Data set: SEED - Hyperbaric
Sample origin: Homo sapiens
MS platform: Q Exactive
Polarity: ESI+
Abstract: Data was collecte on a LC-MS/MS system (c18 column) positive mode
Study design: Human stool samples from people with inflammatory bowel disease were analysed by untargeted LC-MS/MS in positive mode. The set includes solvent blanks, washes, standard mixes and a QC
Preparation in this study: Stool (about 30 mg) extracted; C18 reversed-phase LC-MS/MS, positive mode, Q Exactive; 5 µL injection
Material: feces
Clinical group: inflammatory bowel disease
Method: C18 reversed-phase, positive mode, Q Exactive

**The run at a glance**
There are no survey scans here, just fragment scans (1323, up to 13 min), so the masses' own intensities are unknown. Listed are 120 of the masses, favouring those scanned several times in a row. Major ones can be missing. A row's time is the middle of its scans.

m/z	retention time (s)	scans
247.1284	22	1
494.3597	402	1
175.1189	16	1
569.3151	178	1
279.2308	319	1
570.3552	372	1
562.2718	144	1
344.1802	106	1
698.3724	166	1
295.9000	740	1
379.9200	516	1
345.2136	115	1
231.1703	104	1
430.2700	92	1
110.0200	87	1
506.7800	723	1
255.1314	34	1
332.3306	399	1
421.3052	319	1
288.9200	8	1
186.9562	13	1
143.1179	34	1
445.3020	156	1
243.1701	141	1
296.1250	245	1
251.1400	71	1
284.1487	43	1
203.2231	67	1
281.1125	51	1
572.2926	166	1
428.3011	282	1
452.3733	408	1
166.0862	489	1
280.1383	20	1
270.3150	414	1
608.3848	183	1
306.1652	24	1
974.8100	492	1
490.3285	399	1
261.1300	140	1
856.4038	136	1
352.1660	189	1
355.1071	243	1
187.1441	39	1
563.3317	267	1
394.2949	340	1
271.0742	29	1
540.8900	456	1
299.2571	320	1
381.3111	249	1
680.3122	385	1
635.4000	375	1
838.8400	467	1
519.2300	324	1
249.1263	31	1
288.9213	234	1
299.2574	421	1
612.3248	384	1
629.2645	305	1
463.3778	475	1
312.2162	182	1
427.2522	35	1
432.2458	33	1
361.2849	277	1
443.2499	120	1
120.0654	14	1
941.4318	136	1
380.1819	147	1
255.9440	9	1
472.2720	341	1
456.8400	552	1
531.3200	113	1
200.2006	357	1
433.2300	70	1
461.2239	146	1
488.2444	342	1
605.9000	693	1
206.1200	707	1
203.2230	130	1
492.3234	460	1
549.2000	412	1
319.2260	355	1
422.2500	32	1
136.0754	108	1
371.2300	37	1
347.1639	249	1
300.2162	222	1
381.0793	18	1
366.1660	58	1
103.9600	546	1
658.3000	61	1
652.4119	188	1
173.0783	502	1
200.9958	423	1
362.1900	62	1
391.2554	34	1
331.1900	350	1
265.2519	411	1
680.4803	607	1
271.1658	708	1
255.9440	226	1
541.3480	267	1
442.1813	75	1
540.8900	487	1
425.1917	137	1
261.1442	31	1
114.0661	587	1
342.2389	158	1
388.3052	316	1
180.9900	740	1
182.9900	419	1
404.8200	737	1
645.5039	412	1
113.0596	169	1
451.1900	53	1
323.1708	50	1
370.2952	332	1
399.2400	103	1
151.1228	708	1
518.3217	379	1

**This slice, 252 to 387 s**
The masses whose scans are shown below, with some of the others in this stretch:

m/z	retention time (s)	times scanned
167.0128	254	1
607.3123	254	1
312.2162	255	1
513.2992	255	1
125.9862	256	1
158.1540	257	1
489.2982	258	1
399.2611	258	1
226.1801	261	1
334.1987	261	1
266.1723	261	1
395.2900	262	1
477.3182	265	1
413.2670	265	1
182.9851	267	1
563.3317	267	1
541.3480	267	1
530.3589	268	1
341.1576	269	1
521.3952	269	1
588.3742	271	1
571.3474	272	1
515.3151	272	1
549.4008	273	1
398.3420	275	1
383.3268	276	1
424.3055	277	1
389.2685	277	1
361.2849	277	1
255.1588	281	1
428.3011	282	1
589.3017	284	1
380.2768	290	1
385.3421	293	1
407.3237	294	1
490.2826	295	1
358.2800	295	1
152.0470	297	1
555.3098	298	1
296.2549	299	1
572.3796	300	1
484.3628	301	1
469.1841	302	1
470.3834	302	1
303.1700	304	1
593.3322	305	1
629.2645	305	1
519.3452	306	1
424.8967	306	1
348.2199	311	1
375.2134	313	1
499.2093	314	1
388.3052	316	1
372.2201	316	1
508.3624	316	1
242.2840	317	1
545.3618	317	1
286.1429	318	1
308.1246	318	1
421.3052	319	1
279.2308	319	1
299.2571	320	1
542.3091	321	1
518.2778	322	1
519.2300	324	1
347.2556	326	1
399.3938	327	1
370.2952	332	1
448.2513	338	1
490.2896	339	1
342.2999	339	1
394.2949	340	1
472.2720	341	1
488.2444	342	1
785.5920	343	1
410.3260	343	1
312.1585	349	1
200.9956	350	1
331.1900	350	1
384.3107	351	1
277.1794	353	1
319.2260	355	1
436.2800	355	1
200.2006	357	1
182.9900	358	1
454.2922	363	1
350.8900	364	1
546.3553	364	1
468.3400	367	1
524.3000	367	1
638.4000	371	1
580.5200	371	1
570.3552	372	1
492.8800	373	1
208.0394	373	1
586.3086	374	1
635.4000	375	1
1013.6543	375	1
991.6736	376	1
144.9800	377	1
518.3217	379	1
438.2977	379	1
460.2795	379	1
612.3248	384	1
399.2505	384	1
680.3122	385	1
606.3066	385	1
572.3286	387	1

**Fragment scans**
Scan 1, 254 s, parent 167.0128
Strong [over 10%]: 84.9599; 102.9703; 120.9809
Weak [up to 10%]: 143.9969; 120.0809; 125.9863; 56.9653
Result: Reads as inorganic or metal-containing ion.

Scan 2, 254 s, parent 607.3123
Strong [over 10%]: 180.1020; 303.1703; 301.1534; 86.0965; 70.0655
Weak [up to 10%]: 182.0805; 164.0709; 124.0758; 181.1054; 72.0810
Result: Ion C33H43N4O7+, likely [M+H]+ of C33H42N4O7; structure open. Likely class: Tetrapyrroles and derivatives.
Peak formulas, by exact mass: 70.0655 = C4H8N+; 72.0810 = C4H10N+; 86.0965 = C5H12N+; 124.0758 = C7H10NO+; 164.0709 = C9H10NO2+; 180.1020 = C10H14NO2+; 182.0805 = C9H12NO3+; 303.1703 = C17H23N2O3+

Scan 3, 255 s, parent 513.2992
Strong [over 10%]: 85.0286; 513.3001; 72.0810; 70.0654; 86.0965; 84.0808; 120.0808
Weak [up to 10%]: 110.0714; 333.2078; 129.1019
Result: Fragments with one fitting formula: 120.0808 C8H10N+, 110.0714 C5H8N3+, 86.0965 C5H12N+, 85.0286 C4H5O2+, 84.0808 C5H10N+, 72.0810 C4H10N+, 70.0654 C4H8N+. Possible markers: 120.0808 (phenylalanine immonium), 86.0965 (leucine or isoleucine immonium), 84.0808 (lysine or pipecolate immonium). No confident formula. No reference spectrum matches.

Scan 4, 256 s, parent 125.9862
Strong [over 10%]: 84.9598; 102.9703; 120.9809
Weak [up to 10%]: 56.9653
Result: Probably not a sample metabolite as such: calcium adduct ion, CaC3H4NO2+.

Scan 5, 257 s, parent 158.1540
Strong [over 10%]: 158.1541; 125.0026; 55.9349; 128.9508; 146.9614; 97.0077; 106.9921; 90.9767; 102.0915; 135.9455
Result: Ion C9H20NO+, likely [M+H]+ of C9H19NO; structure open. Much of the strong signal is not assigned to this ion.

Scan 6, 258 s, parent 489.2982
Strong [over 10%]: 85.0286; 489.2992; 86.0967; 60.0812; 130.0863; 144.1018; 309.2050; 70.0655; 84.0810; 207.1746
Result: Fragments with one fitting formula: 144.1018 C7H14NO2+, 130.0863 C6H12NO2+, 86.0967 C5H12N+, 85.0286 C4H5O2+, 84.0810 C5H10N+, 70.0655 C4H8N+, 60.0812 C3H10N+. Possible markers: 86.0967 (leucine or isoleucine immonium), 85.0286 (the acylcarnitine marker). No confident formula. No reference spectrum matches.

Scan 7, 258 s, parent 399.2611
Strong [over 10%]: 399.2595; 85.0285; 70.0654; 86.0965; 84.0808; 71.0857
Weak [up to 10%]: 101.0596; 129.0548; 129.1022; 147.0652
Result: Ion formula probably C22H36N2NaO3+. This ion alone may not settle the call.
Peak formulas, by exact mass: 70.0654 = C4H8N+; 71.0857 = C5H11+; 84.0808 = C5H10N+; 85.0285 = C4H5O2+; 86.0965 = C5H12N+; 101.0596 = C5H9O2+; 129.0548 = C6H9O3+; 129.1022 = C6H13N2O+; 399.2595 = C22H36N2NaO3+ precursor

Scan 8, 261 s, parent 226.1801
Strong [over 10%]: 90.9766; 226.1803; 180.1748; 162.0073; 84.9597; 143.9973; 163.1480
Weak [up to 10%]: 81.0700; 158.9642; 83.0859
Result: Ion formula probably C13H24NO2+. Much of the strong signal is not assigned to this ion.

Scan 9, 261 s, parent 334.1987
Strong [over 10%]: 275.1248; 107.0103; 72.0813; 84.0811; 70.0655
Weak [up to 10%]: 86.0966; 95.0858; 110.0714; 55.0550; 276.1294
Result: Tentatively the lipid CAR 10:2 (C17H29NO4, [M+Na]+). This ion alone may not settle the call.
Peak formulas, by exact mass: 70.0655 = C4H8N+; 72.0813 = C4H10N+; 84.0811 = C5H10N+; 86.0966 = C5H12N+; 107.0103 = C4H4NaO2+; 275.1248 = C14H20NaO4+ (loss of C3H9N)

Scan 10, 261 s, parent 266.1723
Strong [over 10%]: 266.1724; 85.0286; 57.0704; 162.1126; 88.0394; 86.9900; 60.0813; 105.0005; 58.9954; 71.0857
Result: Ion C13H25NNaO3+, likely [M+Na]+ of C13H25NO3; structure open. This ion alone may not settle the call.
Peak formulas, by exact mass: 57.0704 = C4H9+; 60.0813 = C3H10N+; 71.0857 = C5H11+ (loss of C8H14NNaO3); 85.0286 = C4H5O2+ (loss of C9H20NNaO); 88.0394 = C3H6NO2+ (loss of C10H19NaO); 162.1126 = C7H16NO3+ (loss of C6H9Na); 266.1724 = C13H25NNaO3+ precursor

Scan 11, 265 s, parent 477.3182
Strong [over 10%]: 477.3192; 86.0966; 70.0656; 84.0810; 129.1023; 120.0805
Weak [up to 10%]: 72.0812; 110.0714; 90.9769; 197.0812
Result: Fragments with one fitting formula: 129.1023 C6H13N2O+, 120.0805 C8H10N+, 110.0714 C5H8N3+, 86.0966 C5H12N+, 84.0810 C5H10N+, 72.0812 C4H10N+, 70.0656 C4H8N+. Possible markers: 120.0805 (phenylalanine immonium), 110.0714 (histidine immonium), 86.0966 (leucine or isoleucine immonium). Ranked ion formulas (unconfirmed): C24H41N6O4+ 0.13. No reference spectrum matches.

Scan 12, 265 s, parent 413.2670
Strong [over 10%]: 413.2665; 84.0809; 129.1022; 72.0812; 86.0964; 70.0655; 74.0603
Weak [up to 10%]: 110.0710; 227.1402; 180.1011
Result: Fragments with one fitting formula: 129.1022 C6H13N2O+, 110.0710 C5H8N3+, 86.0964 C5H12N+, 84.0809 C5H10N+, 74.0603 C3H8NO+, 72.0812 C4H10N+, 70.0655 C4H8N+. Possible markers: 110.0710 (histidine immonium), 86.0964 (leucine or isoleucine immonium), 84.0809 (lysine or pipecolate immonium). No confident formula. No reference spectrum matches.

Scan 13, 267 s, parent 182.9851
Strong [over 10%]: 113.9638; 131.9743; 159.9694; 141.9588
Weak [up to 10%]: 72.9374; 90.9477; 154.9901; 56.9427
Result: Reads as inorganic or metal-containing ion.

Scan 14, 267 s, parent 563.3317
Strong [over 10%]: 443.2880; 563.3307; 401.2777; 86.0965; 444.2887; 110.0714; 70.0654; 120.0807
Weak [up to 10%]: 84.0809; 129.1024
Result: Ion C28H48N2NaO8+, likely [M+Na]+ of C28H48N2O8; structure open. This scan alone may not settle the call.
Peak formulas, by exact mass: 70.0654 = C4H8N+; 84.0809 = C5H10N+; 86.0965 = C5H12N+; 120.0807 = C8H10N+; 129.1024 = C6H13N2O+; 401.2777 = C22H38N2NaO3+ (loss of C6H10O5); 443.2880 = C24H40N2NaO4+ (loss of C4H8O4); 563.3307 = C28H48N2NaO8+ precursor

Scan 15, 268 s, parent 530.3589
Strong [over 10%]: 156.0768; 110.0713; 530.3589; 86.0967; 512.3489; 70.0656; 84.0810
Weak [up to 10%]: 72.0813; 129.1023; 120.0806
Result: [M+H]+ of C30H47N3O5; probably His-CDCA, CC(CCC(=O)NC(Cc1cnc[nH]1)C(=O)O)C1CCC2C3C(O)CC4CC(O)CCC4(C)C3CCC12C or a near isomer. Likely class: Steroids and steroid derivatives.
Peak formulas, by exact mass: 70.0656 = C4H8N+; 72.0813 = C4H10N+; 84.0810 = C5H10N+; 86.0967 = C5H12N+; 110.0713 = C5H8N3+; 120.0806 = C8H10N+; 129.1023 = C6H13N2O+; 156.0768 = C6H10N3O2+; 512.3489 = C30H46N3O4+ (loss of H2O); 530.3589 = C30H48N3O5+ precursor

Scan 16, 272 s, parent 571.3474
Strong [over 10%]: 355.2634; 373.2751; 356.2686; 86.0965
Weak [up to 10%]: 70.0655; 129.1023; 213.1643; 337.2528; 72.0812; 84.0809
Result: Fragments with one fitting formula: 129.1023 C6H13N2O+, 86.0965 C5H12N+, 72.0812 C4H10N+, 70.0655 C4H8N+. No confident formula. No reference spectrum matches.

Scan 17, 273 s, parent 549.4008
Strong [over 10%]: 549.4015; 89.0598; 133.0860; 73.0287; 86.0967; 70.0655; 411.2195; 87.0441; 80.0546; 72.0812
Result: Fragments with one fitting formula: 133.0860 C6H13O3+, 89.0598 C4H9O2+, 87.0441 C4H7O2+, 86.0967 C5H12N+, 73.0287 C3H5O2+, 72.0812 C4H10N+, 70.0655 C4H8N+. Possible markers: 133.0860 (polyethylene glycol unit), 89.0598 (polyethylene glycol unit), 86.0967 (leucine or isoleucine immonium). No confident formula. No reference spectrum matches.

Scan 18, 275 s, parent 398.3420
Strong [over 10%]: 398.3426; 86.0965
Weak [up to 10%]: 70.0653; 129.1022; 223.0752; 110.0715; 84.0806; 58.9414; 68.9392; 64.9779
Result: Fragments with one fitting formula: 129.1022 C6H13N2O+, 110.0715 C5H8N3+, 86.0965 C5H12N+, 84.0806 C5H10N+, 70.0653 C4H8N+. Possible markers: 110.0715 (histidine immonium), 86.0965 (leucine or isoleucine immonium), 84.0806 (lysine or pipecolate immonium). No confident formula. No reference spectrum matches.

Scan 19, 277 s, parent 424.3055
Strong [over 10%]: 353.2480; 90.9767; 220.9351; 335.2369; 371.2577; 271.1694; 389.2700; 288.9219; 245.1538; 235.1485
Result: Tentatively 7-Ketodeoxycholic acid, CC(CCC(=O)O)C1CCC2C3C(=O)CC4CC(O)CCC4(C)C3CC(O)C12C (C24H38O5, [M+NH4]+). Much of the strong signal is not assigned to this ion.

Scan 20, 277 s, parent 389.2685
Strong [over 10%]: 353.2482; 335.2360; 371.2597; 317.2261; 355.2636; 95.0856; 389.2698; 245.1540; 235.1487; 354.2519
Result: Comes out with scan 19, and together they fit one molecule, C24H38O5, as [M+NH4]+ there and [M+H-H2O]+ here. Going by this scan only: Precursor loses 2 H2O to 353.2482, 3 H2O to 335.2360. Fragments with one fitting formula: 95.0856 C7H11+. No confident formula. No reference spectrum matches.

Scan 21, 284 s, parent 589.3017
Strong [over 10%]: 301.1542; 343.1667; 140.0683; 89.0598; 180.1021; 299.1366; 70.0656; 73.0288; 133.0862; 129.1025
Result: Ion formula probably C33H41N4O6+. The call may need more than this one scan.
Peak formulas, by exact mass: 70.0656 = C4H8N+; 73.0288 = C3H5O2+; 129.1025 = C6H13N2O+; 140.0683 = C5H8N4O+•; 180.1021 = C10H14NO2+; 299.1366 = C14H21NO6+•; 301.1542 = C17H21N2O3+; 343.1667 = C19H23N2O4+
Structure candidates for C33H40N4O6 [M+H]+, most likely first: C=CC1=C(C)C(CC2=NC(=Cc3[nH]c(CC4NC(=O)C(C)=C4CC)c(C)c3CCC(=O)O)C(CCC(=O)O)=C2C)NC1=O 18%; not listed 82%

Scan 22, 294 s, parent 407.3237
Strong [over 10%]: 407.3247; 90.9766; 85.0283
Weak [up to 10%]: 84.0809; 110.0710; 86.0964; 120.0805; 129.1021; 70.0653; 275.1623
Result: Ion C22H44N2NaO3+, likely [M+Na]+ of C22H44N2O3; structure open. This ion alone may not settle the call.
Peak formulas, by exact mass: 70.0653 = C4H8N+; 84.0809 = C5H10N+; 85.0283 = C4H5O2+; 86.0964 = C5H12N+; 120.0805 = C8H10N+; 129.1021 = C6H13N2O+; 407.3247 = C22H44N2NaO3+ precursor

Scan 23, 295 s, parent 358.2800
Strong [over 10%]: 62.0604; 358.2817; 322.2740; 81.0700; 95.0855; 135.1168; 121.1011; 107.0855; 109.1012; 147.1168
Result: Fragments with one fitting formula: 147.1168 C11H15+, 135.1168 C10H15+, 121.1011 C9H13+, 109.1012 C8H13+, 107.0855 C8H11+, 95.0855 C7H11+, 81.0700 C6H9+, 62.0604 C2H8NO+. No confident formula. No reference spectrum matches.

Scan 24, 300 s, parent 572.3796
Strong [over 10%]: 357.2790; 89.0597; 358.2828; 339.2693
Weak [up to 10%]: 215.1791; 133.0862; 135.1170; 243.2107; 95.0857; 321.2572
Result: Ion formula C30H54NO9+; adduct and structure open. Much of the strong signal is not assigned to this ion.

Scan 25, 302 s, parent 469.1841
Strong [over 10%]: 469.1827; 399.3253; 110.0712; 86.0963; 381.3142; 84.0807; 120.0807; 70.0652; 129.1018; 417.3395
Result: Fragments with one fitting formula: 120.0807 C8H10N+, 110.0712 C5H8N3+, 86.0963 C5H12N+, 84.0807 C5H10N+, 70.0652 C4H8N+. Possible markers: 120.0807 (phenylalanine immonium), 110.0712 (histidine immonium), 86.0963 (leucine or isoleucine immonium). No confident formula. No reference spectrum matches.

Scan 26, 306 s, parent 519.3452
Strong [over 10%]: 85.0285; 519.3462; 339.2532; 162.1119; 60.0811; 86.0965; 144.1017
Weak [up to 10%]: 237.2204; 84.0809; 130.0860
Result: Fragments with one fitting formula: 144.1017 C7H14NO2+, 130.0860 C6H12NO2+, 86.0965 C5H12N+, 85.0285 C4H5O2+, 84.0809 C5H10N+, 60.0811 C3H10N+. Possible markers: 85.0285 (the acylcarnitine marker). No confident formula. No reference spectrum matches.

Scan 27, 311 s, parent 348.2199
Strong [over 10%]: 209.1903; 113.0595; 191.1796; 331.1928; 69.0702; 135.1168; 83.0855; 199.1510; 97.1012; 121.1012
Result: Ion formula probably C17H34NO4S+.
Peak formulas, by exact mass: 69.0702 = C5H9+; 83.0855 = C6H11+; 97.1012 = C7H13+; 113.0595 = C6H9O2+; 121.1012 = C9H13+; 135.1168 = C10H15+; 191.1796 = C14H23+; 199.1510 = C12H23S+ (loss of C5H11NO4); 209.1903 = C14H25O+ (loss of C3H9NO3S); 331.1928 = C17H31O4S+ (loss of NH3)

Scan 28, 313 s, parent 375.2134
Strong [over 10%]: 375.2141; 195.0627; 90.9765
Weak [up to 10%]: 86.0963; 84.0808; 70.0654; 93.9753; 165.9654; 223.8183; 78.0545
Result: Fragments with one fitting formula: 86.0963 C5H12N+, 84.0808 C5H10N+, 78.0545 C2H8NO2+, 70.0654 C4H8N+. Possible markers: 86.0963 (leucine or isoleucine immonium), 84.0808 (lysine or pipecolate immonium), 70.0654 (proline immonium). No confident formula. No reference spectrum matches.

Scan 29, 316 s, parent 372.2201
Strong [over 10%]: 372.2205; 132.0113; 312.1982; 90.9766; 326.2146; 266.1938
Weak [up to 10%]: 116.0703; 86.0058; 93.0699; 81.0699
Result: Ion formula probably C19H34NO4S+.
Peak formulas, by exact mass: 81.0699 = C6H9+; 86.0058 = C3H4NS+; 93.0699 = C7H9+; 116.0703 = C5H10NO2+; 132.0113 = C4H6NO2S+; 266.1938 = C16H28NS+ (loss of C3H6O4); 312.1982 = C17H30NO2S+ (loss of C2H4O2); 326.2146 = C18H32NO2S+ (loss of CH2O2); 372.2205 = C19H34NO4S+ precursor

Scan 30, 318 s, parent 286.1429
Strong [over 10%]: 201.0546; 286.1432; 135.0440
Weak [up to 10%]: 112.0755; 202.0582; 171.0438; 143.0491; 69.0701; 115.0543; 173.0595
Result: Putatively Piperine (C17H19NO3, [M+H]+): O=C(C=CC=Cc1ccc2c(c1)OCO2)N1CCCCC1. (Alkaloids and derivatives).
Peak formulas, by exact mass: 112.0755 = C6H10NO+ from *C(=O)N1CCCCC1; 115.0543 = C9H7+ (loss of C8H13NO3); 135.0440 = C8H7O2+ (loss of C9H13NO); 143.0491 = C10H7O+ (loss of C7H13NO2); 171.0438 = C11H7O2+ (loss of C6H13NO); 173.0595 = C11H9O2+ from *C=CC=Cc1ccc2c(c1)OCO2; 201.0546 = C12H9O3+ from *C(=O)C=CC=Cc1ccc2c(c1)OCO2; 286.1432 = C17H20NO3+ precursor

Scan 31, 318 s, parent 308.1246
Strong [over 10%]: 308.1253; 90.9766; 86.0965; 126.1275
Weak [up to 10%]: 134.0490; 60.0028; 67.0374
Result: Elutes with scan 30, and together they fit one molecule, C17H19NO3, as [M+H]+ there and [M+Na]+ here. So this ion is probably C17H19NNaO3+.

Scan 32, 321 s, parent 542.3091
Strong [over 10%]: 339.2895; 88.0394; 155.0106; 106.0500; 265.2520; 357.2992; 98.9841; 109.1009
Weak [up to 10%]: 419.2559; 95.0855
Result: Tentatively the lipid LPS 18:0;O (C24H48NO10P, [M+H]+).
Peak formulas, by exact mass: 88.0394 = C3H6NO2+; 95.0855 = C7H11+; 98.9841 = H4O4P+; 106.0500 = C3H8NO3+; 109.1009 = C8H13+; 155.0106 = C3H8O5P+; 265.2520 = C18H33O+; 339.2895 = C21H39O3+; 357.2992 = C21H41O4+ (loss of C3H8NO6P); 419.2559 = C21H40O6P+ (loss of C3H9NO4)

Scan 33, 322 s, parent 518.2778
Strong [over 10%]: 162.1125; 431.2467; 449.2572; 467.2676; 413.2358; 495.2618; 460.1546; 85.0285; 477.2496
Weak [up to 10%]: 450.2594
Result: Fragments with one fitting formula: 162.1125 C7H16NO3+, 85.0285 C4H5O2+. No confident formula. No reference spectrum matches.

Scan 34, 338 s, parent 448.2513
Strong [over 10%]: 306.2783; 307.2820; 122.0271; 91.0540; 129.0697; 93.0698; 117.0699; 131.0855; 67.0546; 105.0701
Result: Fragments with one fitting formula: 131.0855 C10H11+, 129.0697 C10H9+, 117.0699 C9H9+, 105.0701 C8H9+, 93.0698 C7H9+, 91.0540 C7H7+, 67.0546 C5H7+. Possible markers: 91.0540 (benzyl or tropylium). No confident formula. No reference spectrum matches.

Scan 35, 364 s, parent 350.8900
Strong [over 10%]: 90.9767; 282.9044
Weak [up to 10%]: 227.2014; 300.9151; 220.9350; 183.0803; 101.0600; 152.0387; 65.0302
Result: Reads as inorganic or metal-containing ion.

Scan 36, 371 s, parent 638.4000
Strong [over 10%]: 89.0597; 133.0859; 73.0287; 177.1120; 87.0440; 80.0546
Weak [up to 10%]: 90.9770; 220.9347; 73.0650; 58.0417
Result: Fragments with one fitting formula: 133.0859 C6H13O3+, 89.0597 C4H9O2+, 87.0440 C4H7O2+, 73.0650 C4H9O+, 73.0287 C3H5O2+. Possible markers: 133.0859 (polyethylene glycol unit), 89.0597 (polyethylene glycol unit). Ranked ion formulas (unconfirmed): C29H62NNaO10P+ 0.18. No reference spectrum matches.

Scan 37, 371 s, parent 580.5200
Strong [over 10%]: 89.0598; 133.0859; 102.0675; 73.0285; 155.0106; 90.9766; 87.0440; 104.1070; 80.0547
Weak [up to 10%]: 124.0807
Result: Fragments with one fitting formula: 133.0859 C6H13O3+, 104.1070 C5H14NO+, 89.0598 C4H9O2+, 87.0440 C4H7O2+, 73.0285 C3H5O2+. Possible markers: 133.0859 (polyethylene glycol unit), 89.0598 (polyethylene glycol unit). No confident formula. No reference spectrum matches.

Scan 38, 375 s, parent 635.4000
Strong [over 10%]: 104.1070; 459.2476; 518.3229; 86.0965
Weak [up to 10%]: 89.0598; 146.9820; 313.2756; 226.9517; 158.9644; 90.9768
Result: Fragments with one fitting formula: 104.1070 C5H14NO+, 89.0598 C4H9O2+, 86.0965 C5H12N+. Possible markers: 104.1070 (choline), 86.0965 (leucine or isoleucine immonium). No confident formula. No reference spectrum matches.

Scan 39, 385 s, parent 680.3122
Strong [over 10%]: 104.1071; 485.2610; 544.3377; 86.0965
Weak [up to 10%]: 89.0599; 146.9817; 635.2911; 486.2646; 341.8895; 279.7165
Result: Fragments with one fitting formula: 104.1071 C5H14NO+, 89.0599 C4H9O2+, 86.0965 C5H12N+. Possible markers: 104.1071 (choline), 86.0965 (leucine or isoleucine immonium). No confident formula. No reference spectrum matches.

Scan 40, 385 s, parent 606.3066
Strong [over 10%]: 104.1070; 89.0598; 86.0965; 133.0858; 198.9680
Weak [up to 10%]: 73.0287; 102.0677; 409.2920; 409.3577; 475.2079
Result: Fragments with one fitting formula: 133.0858 C6H13O3+, 104.1070 C5H14NO+, 89.0598 C4H9O2+, 86.0965 C5H12N+, 73.0287 C3H5O2+. Possible markers: 104.1070 (choline), 89.0598 (polyethylene glycol unit). No confident formula. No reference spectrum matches.

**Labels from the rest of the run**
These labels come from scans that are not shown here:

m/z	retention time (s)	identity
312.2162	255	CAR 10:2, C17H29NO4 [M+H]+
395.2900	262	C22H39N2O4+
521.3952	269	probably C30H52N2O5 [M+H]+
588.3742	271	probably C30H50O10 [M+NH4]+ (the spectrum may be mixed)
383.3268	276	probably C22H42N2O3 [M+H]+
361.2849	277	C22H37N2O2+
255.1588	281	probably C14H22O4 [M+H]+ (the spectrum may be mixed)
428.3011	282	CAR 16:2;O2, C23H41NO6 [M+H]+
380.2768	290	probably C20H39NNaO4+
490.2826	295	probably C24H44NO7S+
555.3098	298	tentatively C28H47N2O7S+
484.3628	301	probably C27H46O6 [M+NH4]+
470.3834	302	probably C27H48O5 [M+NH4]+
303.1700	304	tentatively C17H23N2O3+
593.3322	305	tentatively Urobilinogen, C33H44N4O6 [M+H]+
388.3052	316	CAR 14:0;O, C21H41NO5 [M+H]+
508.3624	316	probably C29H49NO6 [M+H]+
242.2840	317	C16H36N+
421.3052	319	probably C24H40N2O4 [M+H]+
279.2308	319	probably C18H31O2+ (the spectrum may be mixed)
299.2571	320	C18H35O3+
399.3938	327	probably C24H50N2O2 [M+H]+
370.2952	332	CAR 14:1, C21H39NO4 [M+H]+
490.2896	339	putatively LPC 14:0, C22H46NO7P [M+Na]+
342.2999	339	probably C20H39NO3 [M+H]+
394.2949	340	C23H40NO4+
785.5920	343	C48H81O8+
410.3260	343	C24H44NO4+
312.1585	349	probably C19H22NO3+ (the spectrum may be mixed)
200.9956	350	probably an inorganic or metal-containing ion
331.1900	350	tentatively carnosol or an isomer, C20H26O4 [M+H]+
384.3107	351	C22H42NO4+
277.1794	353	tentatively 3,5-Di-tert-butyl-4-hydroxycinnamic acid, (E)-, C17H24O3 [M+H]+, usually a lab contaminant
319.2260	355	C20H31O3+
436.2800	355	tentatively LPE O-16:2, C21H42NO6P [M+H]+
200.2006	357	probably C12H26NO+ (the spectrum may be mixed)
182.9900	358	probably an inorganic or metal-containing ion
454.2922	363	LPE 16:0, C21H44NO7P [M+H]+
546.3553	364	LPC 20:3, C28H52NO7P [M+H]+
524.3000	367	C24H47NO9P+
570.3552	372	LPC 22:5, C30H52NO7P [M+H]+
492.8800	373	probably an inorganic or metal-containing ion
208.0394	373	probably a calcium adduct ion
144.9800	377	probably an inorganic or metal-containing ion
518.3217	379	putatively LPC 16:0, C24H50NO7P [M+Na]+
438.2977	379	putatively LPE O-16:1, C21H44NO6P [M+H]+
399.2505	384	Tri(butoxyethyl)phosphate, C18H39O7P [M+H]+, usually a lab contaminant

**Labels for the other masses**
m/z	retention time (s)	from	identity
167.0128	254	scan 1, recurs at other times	probably an inorganic or metal-containing ion (perhaps background, or a peak's tail)
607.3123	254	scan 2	probably C33H42N4O7 [M+H]+
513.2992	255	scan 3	unlabelled
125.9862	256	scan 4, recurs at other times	probably a calcium adduct ion (perhaps background, or a peak's tail)
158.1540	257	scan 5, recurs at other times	probably C9H19NO [M+H]+ (the spectrum may be mixed) (perhaps background, or a peak's tail)
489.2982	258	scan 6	unlabelled
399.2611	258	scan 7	tentatively C22H36N2NaO3+
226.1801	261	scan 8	tentatively C13H24NO2+ (the spectrum may be mixed)
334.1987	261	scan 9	tentatively CAR 10:2, C17H29NO4 [M+Na]+
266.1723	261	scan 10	probably C13H25NO3 [M+Na]+
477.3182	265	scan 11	unlabelled
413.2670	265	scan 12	unlabelled
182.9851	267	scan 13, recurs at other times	probably an inorganic or metal-containing ion (perhaps background, or a peak's tail)
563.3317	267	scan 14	probably C28H48N2O8 [M+Na]+
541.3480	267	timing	probably [M+H]+ of the molecule that gives 563.3317 (C28H48N2O8)
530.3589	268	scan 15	likely His-CDCA or an isomer, C30H47N3O5 [M+H]+
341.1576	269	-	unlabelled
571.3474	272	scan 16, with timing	probably [M+H]+ of the molecule that gives 588.3742 (C30H50O10)
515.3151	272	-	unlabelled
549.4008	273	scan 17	unlabelled
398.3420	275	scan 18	unlabelled
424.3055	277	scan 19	tentatively 7-Ketodeoxycholic acid, C24H38O5 [M+NH4]+ (the spectrum may be mixed)
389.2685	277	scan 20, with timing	probably [M+H-H2O]+ of the molecule that gives 424.3055 (tentatively 7-Ketodeoxycholic acid)
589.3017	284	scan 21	tentatively C33H41N4O6+
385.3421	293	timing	probably [M+H]+ of the molecule that gives 407.3237 (C22H44N2O3)
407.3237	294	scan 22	probably C22H44N2O3 [M+Na]+
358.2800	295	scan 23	unlabelled
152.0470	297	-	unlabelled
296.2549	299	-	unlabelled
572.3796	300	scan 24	probably C30H54NO9+ (the spectrum may be mixed)
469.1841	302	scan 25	unlabelled
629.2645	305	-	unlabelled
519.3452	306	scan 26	unlabelled
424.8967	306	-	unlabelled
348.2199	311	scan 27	tentatively C17H34NO4S+
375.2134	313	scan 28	unlabelled
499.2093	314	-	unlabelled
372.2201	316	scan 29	tentatively C19H34NO4S+
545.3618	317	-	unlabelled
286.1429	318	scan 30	putatively Piperine, C17H19NO3 [M+H]+
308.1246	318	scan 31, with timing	probably [M+Na]+ of the molecule that gives 286.1429 (putatively Piperine)
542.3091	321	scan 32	tentatively LPS 18:0;O, C24H48NO10P [M+H]+
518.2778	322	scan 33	unlabelled
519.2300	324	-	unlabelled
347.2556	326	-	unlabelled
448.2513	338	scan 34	unlabelled
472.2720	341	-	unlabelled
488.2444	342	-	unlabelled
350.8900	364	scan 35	probably an inorganic or metal-containing ion
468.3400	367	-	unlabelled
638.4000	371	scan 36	unlabelled
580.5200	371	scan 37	unlabelled
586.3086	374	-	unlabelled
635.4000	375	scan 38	unlabelled
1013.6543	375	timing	probably [2M+Na]+ of the molecule that gives 518.3217 (putatively LPC 16:0)
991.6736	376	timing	probably [2M+H]+ of the molecule that gives 518.3217 (putatively LPC 16:0)
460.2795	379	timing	probably [M+Na]+ of the molecule that gives 438.2977 (putatively LPE O-16:1)
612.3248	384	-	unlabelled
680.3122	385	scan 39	unlabelled
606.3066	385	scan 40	unlabelled
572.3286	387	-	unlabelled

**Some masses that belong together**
- At 267 s, 2 masses probably come from one molecule, C28H48N2O8: 563.3317 [M+Na]+ and 541.3480 [M+H]+.
- At 271 s, 2 masses probably come from one molecule, C30H50O10: 588.3742 [M+NH4]+ and 571.3474 [M+H]+.
- At 277 s, 2 masses probably come from one molecule, tentatively 7-Ketodeoxycholic acid (C24H38O5): 424.3055 [M+NH4]+ and 389.2685 [M+H-H2O]+.
- At 294 s, 2 masses probably come from one molecule, C22H44N2O3: 407.3237 [M+Na]+ and 385.3421 [M+H]+.
- At 318 s, 2 masses probably come from one molecule, putatively Piperine (C17H19NO3): 286.1429 [M+H]+ and 308.1246 [M+Na]+.
- At 379 s, 3 masses probably come from one molecule, putatively LPC 16:0 (C24H50NO7P): 518.3217 [M+Na]+, 991.6736 [2M+H]+ and 1013.6543 [2M+Na]+.
- At 379 s, 2 masses probably come from one molecule, putatively LPE O-16:1 (C21H44NO6P): 438.2977 [M+H]+ and 460.2795 [M+Na]+.